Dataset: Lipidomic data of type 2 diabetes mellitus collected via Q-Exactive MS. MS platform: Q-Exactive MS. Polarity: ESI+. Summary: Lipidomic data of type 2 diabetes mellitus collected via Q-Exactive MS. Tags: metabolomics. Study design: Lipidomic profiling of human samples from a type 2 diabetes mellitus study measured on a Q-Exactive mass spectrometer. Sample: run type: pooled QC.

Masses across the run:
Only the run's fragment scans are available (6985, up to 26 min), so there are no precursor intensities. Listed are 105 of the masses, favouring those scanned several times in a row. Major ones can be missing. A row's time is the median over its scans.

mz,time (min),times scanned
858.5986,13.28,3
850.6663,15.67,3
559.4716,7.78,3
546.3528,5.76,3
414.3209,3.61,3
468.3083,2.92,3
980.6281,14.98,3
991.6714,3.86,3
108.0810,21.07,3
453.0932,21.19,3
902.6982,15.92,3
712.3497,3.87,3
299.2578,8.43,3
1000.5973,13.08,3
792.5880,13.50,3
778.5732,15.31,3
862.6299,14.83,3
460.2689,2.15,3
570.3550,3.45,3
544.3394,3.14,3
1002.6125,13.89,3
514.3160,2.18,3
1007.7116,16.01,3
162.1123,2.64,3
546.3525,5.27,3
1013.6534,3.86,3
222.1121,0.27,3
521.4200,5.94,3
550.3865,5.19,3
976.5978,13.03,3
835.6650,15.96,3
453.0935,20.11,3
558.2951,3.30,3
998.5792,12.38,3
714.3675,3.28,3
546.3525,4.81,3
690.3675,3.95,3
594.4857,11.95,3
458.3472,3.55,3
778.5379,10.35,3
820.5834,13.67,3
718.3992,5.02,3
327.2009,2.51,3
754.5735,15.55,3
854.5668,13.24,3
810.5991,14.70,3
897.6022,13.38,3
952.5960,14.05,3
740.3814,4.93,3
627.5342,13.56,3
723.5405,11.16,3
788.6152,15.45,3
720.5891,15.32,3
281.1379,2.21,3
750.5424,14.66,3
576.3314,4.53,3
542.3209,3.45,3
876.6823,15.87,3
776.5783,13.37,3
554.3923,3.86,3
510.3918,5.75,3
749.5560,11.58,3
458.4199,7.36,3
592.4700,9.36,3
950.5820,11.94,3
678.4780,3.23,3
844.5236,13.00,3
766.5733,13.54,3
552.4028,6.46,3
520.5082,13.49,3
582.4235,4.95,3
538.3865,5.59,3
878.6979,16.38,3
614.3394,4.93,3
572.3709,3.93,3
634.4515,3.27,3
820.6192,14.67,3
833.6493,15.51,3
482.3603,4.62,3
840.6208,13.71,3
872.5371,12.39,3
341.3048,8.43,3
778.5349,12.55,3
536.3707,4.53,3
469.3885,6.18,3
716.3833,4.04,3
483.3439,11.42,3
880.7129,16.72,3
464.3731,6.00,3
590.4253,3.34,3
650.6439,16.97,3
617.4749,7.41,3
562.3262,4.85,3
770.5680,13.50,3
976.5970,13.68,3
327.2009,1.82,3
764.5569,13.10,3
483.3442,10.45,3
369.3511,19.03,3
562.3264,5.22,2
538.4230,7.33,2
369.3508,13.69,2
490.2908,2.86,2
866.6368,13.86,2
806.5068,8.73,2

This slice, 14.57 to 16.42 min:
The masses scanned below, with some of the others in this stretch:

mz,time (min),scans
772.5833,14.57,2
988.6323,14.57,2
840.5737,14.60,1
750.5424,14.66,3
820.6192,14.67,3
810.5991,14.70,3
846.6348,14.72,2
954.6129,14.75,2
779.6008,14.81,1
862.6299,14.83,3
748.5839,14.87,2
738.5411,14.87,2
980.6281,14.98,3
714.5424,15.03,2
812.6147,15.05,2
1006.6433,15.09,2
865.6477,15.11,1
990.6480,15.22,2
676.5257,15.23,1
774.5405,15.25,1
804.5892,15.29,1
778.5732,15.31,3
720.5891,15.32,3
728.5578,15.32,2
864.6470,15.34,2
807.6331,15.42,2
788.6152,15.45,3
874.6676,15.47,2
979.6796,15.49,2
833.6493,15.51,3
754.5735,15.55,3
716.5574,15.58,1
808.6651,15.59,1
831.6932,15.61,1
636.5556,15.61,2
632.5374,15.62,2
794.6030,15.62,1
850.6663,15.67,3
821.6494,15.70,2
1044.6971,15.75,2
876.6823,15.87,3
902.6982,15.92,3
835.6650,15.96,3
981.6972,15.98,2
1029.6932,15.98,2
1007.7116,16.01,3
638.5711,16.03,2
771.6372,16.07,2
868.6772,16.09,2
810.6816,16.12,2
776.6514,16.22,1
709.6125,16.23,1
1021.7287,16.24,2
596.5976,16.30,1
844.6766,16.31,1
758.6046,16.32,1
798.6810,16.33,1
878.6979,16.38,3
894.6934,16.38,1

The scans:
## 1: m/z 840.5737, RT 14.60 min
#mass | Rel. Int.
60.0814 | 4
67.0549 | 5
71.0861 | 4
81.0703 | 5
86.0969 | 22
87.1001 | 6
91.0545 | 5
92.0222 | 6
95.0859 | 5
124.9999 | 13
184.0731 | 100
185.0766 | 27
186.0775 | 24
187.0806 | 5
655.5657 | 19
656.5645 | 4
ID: Tentative composition C44H84NNaO10P+. Another ion of the same compound would help confirm this.
Assigned peaks: 60.0814 C3H10N+ | 67.0549 C5H7+ | 71.0861 C5H11+ | 81.0703 C6H9+ | 86.0969 C5H12N+ | 91.0545 C7H7+ | 95.0859 C7H11+

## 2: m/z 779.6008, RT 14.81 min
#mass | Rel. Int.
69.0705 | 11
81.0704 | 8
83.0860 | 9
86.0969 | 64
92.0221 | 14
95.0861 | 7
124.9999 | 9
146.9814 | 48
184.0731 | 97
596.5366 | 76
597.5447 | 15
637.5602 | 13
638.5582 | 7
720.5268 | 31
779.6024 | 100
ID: The ion is C43H85N2NaO6P+. Class: Sphingolipids.
Assigned peaks: 69.0705 C5H9+ | 81.0704 C6H9+ | 83.0860 C6H11+ | 86.0969 C5H12N+ | 95.0861 C7H11+ | 779.6024 C43H85N2NaO6P+ precursor

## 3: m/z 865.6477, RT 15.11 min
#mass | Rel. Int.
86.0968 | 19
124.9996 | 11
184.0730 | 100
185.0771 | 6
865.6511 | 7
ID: A weak lead: PC 42:5, C50H90NO8P, [M+H]+. The selected precursor is its M+1 isotope peak.

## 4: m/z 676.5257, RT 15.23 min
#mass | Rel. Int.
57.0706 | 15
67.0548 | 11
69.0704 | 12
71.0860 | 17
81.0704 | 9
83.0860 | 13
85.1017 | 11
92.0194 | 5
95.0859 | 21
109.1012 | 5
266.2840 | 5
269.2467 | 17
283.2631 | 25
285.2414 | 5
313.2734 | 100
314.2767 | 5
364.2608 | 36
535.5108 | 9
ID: C37H75NO7P+; most likely C37H74NO7P as [M+H]+. No structure assigned. Class: Glycerophospholipids.
Assigned peaks: 57.0706 C4H9+ | 67.0548 C5H7+ | 69.0704 C5H9+ | 71.0860 C5H11+ | 81.0704 C6H9+ | 83.0860 C6H11+ | 85.1017 C6H13+ | 95.0859 C7H11+ | 109.1012 C8H13+ | 266.2840 C18H36N+ | 283.2631 C18H35O2+ | 313.2734 C19H37O3+ | 364.2608 C18H39NO4P+ | 535.5108 C35H67O3+

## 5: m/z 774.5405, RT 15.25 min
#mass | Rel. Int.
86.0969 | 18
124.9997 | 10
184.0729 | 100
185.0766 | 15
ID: The ion is C43H78NNaO7P+. Class: Glycerophospholipids. Another ion of the same compound would help confirm this.
Assigned peaks: 86.0969 C5H12N+

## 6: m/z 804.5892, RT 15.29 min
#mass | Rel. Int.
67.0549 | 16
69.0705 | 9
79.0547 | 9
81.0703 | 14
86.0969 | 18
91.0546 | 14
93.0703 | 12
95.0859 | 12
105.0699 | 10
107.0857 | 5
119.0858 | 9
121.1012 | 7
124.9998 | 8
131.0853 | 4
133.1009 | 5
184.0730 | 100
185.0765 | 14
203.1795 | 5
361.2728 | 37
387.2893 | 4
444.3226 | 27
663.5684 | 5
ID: Level 4: C47H83NO7P+.
Assigned peaks: 67.0549 C5H7+ | 69.0705 C5H9+ | 79.0547 C6H7+ | 81.0703 C6H9+ | 86.0969 C5H12N+ | 91.0546 C7H7+ | 93.0703 C7H9+ | 95.0859 C7H11+ | 105.0699 C8H9+ | 107.0857 C8H11+ | 119.0858 C9H11+ | 121.1012 C9H13+ | 124.9998 C2H6O4P+ | 131.0853 C10H11+ | 133.1009 C10H13+ | 184.0730 C5H15NO4P+ | 203.1795 C15H23+ | 387.2893 C25H39O3+

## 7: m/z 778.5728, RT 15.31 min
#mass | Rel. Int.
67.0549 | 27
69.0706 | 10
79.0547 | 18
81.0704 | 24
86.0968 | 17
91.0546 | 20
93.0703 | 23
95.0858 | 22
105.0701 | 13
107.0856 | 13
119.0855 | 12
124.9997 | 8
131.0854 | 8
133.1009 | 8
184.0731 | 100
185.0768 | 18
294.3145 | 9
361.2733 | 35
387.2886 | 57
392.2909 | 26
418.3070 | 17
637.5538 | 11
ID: The ion is C45H81NO7P+. Class: Glycerophospholipids.
Assigned peaks: 67.0549 C5H7+ | 69.0706 C5H9+ | 79.0547 C6H7+ | 81.0704 C6H9+ | 86.0968 C5H12N+ | 91.0546 C7H7+ | 93.0703 C7H9+ | 95.0858 C7H11+ | 105.0701 C8H9+ | 107.0856 C8H11+ | 119.0855 C9H11+ | 124.9997 C2H6O4P+ | 131.0854 C10H11+ | 133.1009 C10H13+ | 184.0731 C5H15NO4P+ | 361.2733 C23H37O3+

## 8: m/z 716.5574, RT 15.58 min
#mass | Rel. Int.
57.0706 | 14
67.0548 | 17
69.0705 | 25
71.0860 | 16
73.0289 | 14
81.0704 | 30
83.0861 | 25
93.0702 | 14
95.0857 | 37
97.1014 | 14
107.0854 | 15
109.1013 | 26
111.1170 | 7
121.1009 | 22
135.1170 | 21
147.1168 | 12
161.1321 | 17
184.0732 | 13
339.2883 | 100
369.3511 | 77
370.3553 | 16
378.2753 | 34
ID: The ion is C40H79NO7P+.
Assigned peaks: 57.0706 C4H9+ | 67.0548 C5H7+ | 69.0705 C5H9+ | 71.0860 C5H11+ | 73.0289 C3H5O2+ | 81.0704 C6H9+ | 83.0861 C6H11+ | 93.0702 C7H9+ | 95.0857 C7H11+ | 97.1014 C7H13+ | 107.0854 C8H11+ | 109.1013 C8H13+ | 111.1170 C8H15+ | 121.1009 C9H13+ | 135.1170 C10H15+ | 147.1168 C11H15+ | 161.1321 C12H17+ | 184.0732 C5H15NO4P+

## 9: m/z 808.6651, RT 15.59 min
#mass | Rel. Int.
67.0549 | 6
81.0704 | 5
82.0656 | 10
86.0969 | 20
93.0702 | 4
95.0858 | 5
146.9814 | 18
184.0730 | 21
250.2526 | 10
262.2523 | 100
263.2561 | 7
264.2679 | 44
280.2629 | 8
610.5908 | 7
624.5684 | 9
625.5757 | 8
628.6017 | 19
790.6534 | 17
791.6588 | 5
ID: HexCer 42:3;O2, C48H89NO8, [M+H]+; hexosylceramide by its class-specific fragments. Sum composition; the individual chains are not resolved.
Assigned peaks: 67.0549 C5H7+ | 81.0704 C6H9+ | 82.0656 C5H8N+ | 93.0702 C7H9+ | 95.0858 C7H11+ | 250.2526 C17H32N+

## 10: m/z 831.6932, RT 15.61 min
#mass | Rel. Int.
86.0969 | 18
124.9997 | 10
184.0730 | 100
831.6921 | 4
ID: The ion is C47H96N2O7P+. Another ion of the same compound would help confirm this.
Assigned peaks: 86.0969 C5H12N+ | 124.9997 C2H6O4P+ | 184.0730 C5H15NO4P+ | 831.6921 C47H96N2O7P+ precursor

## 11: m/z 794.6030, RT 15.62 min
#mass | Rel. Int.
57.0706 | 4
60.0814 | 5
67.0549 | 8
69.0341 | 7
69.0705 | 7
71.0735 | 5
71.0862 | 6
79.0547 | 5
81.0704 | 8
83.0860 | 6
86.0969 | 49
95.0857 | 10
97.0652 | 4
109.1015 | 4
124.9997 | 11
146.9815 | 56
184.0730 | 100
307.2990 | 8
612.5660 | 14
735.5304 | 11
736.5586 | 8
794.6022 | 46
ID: The ion is C44H86NNaO7P+. Another ion of the same compound would help confirm this.
Assigned peaks: 57.0706 C4H9+ | 60.0814 C3H10N+ | 67.0549 C5H7+ | 69.0341 C4H5O+ | 69.0705 C5H9+ | 71.0862 C5H11+ | 79.0547 C6H7+ | 81.0704 C6H9+ | 83.0860 C6H11+ | 86.0969 C5H12N+ | 95.0857 C7H11+ | 97.0652 C6H9O+ | 109.1015 C8H13+ | 146.9815 C2H5NaO4P+ | 735.5304 C41H77NaO7P+ (loss of C3H9N) | 794.6022 C44H86NNaO7P+ precursor

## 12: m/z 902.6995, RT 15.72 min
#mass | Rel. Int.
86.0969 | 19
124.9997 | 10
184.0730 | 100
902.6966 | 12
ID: C54H97NO7P+; most likely C54H96NO7P as [M+H]+. No structure assigned.
Assigned peaks: 86.0969 C5H12N+ | 124.9997 C2H6O4P+ | 184.0730 C5H15NO4P+ | 902.6966 C54H97NO7P+ precursor

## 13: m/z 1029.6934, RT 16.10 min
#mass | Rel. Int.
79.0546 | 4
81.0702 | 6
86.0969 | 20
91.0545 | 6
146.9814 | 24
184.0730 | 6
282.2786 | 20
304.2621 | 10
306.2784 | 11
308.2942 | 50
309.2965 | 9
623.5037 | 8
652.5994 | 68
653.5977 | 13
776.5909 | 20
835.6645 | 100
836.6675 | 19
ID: Fragments with one fitting formula: 91.0545 C7H7+, 86.0969 C5H12N+, 81.0702 C6H9+. Formula: undetermined. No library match.

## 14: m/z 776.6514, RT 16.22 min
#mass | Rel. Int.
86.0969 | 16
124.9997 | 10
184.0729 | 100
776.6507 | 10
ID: ether phosphatidylcholine; PC O-36:0; C44H90NO7P; [M+H]+. Only the total of carbons and double bonds is known.
Assigned peaks: 86.0969 C5H12N+ | 124.9997 C2H6O4P+ | 184.0729 C5H15NO4P+ | 776.6507 C44H91NO7P+ precursor

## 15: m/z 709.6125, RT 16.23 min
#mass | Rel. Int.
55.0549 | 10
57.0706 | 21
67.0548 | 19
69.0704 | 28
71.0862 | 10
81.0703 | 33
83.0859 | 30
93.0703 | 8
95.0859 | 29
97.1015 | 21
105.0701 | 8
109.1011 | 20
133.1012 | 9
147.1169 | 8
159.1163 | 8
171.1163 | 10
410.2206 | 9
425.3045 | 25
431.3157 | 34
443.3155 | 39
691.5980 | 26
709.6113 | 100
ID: Formula only (level 4): ion C47H81O4+; adduct uncertain.
Assigned peaks: 55.0549 C4H7+ | 57.0706 C4H9+ | 67.0548 C5H7+ | 69.0704 C5H9+ | 71.0862 C5H11+ | 81.0703 C6H9+ | 83.0859 C6H11+ | 93.0703 C7H9+ | 95.0859 C7H11+ | 97.1015 C7H13+ | 105.0701 C8H9+ | 109.1011 C8H13+ | 133.1012 C10H13+ | 147.1169 C11H15+ | 159.1163 C12H15+ | 171.1163 C13H15+ | 425.3045 C28H41O3+ | 431.3157 C27H43O4+ | 443.3155 C28H43O4+ | 709.6113 C47H81O4+ precursor

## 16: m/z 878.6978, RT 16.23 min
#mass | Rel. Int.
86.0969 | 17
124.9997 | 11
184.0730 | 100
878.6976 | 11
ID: [M+H]+ of PC O-44:5, C52H96NO7P (rule-based lipid annotation). Sum composition; the individual chains are not resolved.
Assigned peaks: 86.0969 C5H12N+ | 124.9997 C2H6O4P+ | 184.0730 C5H15NO4P+ | 878.6976 C52H97NO7P+ precursor

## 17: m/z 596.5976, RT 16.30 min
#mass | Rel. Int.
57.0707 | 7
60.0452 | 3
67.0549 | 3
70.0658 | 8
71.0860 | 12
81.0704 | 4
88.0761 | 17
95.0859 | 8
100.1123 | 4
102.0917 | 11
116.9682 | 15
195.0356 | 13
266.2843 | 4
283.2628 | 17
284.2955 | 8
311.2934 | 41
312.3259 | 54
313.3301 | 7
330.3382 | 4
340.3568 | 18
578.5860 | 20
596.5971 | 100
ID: The ion is C38H78NO3+. Class: Fatty Acyls.
Assigned peaks: 57.0707 C4H9+ | 67.0549 C5H7+ | 71.0860 C5H11+ | 81.0704 C6H9+ | 95.0859 C7H11+ | 266.2843 C18H36N+ | 283.2628 C18H35O2+ | 284.2955 C18H38NO+ | 312.3259 C20H42NO+ | 330.3382 C20H44NO2+ | 596.5971 C38H78NO3+ precursor

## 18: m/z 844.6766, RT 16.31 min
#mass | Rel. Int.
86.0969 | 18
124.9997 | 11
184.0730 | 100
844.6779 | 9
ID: Fragments are those of a phosphatidylcholine. Mass fits PC 40:1, C48H94NO8P, as [M+H]+.
Assigned peaks: 86.0969 C5H12N+ | 124.9997 C2H6O4P+ | 184.0730 C5H15NO4P+ | 844.6779 C48H95NO8P+ precursor

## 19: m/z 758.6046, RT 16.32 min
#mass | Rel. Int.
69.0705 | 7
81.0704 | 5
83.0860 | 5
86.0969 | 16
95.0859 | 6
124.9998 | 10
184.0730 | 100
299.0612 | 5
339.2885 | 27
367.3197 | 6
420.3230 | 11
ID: The ion is C43H85NO7P+. Class: Glycerophospholipids.
Assigned peaks: 69.0705 C5H9+ | 81.0704 C6H9+ | 83.0860 C6H11+ | 86.0969 C5H12N+ | 95.0859 C7H11+ | 124.9998 C2H6O4P+ | 184.0730 C5H15NO4P+ | 420.3230 C26H44O4+•

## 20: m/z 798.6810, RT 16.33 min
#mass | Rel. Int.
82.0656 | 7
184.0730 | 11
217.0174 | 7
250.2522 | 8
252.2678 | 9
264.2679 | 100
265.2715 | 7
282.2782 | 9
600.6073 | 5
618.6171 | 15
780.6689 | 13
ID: HexCer 18:1;O2/23:0, C47H91NO8, [M+H]+; hexosylceramide by its class-specific fragments. Double-bond positions are not determined.
Assigned peaks: 82.0656 C5H8N+ | 600.6073 C41H78NO+

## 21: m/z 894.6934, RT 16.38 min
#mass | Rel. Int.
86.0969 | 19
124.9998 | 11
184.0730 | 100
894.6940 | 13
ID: Fragments are those of a phosphatidylcholine. Mass fits PC 44:4, C52H96NO8P, as [M+H]+. Sum composition; the individual chains are not resolved.
Assigned peaks: 86.0969 C5H12N+ | 124.9998 C2H6O4P+ | 184.0730 C5H15NO4P+ | 894.6940 C52H97NO8P+ precursor

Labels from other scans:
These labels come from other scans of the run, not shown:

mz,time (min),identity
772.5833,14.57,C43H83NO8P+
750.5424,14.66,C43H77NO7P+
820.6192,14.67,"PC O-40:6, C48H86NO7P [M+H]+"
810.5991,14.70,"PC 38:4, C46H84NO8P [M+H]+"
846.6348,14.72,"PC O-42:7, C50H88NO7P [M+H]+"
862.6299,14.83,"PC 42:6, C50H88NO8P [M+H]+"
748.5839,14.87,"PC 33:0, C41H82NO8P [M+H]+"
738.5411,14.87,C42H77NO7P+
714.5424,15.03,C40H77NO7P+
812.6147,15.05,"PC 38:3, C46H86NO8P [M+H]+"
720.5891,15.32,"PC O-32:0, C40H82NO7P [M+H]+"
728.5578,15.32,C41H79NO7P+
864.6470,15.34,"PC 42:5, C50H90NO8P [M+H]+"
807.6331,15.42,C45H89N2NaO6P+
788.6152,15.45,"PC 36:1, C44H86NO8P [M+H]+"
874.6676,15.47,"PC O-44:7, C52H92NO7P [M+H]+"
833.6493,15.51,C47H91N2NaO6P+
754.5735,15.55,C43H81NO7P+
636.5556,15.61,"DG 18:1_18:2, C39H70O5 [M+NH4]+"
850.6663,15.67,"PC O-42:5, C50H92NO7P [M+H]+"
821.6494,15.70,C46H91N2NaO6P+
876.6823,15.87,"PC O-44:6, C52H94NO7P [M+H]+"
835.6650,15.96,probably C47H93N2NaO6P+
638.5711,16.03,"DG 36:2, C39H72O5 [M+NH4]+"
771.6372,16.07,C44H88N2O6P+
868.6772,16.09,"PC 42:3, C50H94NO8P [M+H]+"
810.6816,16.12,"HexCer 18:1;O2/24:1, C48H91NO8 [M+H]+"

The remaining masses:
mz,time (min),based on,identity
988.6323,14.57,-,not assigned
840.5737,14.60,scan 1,tentatively C44H84NNaO10P+
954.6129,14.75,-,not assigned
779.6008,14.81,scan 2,C43H85N2NaO6P+
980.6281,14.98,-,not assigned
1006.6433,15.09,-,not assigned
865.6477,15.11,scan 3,perhaps an isotope peak of C50H91NO8P+
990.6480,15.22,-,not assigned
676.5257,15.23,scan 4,probably C37H74NO7P [M+H]+
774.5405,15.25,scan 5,probably C43H78NNaO7P+
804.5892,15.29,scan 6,C47H83NO7P+
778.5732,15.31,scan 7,C45H81NO7P+
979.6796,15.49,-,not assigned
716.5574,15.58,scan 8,C40H79NO7P+
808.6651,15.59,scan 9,"HexCer 42:3;O2, C48H89NO8 [M+H]+"
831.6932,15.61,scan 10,probably C47H96N2O7P+
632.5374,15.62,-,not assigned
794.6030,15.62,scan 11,probably C44H86NNaO7P+
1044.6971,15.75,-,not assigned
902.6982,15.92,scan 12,probably C54H96NO7P [M+H]+
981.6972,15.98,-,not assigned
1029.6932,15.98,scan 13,not assigned
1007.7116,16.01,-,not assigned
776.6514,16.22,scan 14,"PC O-36:0, C44H90NO7P [M+H]+"
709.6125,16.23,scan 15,C47H81O4+
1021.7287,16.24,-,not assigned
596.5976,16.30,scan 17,C38H78NO3+
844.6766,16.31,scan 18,"PC 40:1, C48H94NO8P [M+H]+"
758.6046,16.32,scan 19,C43H85NO7P+
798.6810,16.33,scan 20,"HexCer 18:1;O2/23:0, C47H91NO8 [M+H]+"
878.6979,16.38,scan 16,"PC O-44:5, C52H96NO7P [M+H]+"
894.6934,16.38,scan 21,"PC 44:4, C52H96NO8P [M+H]+"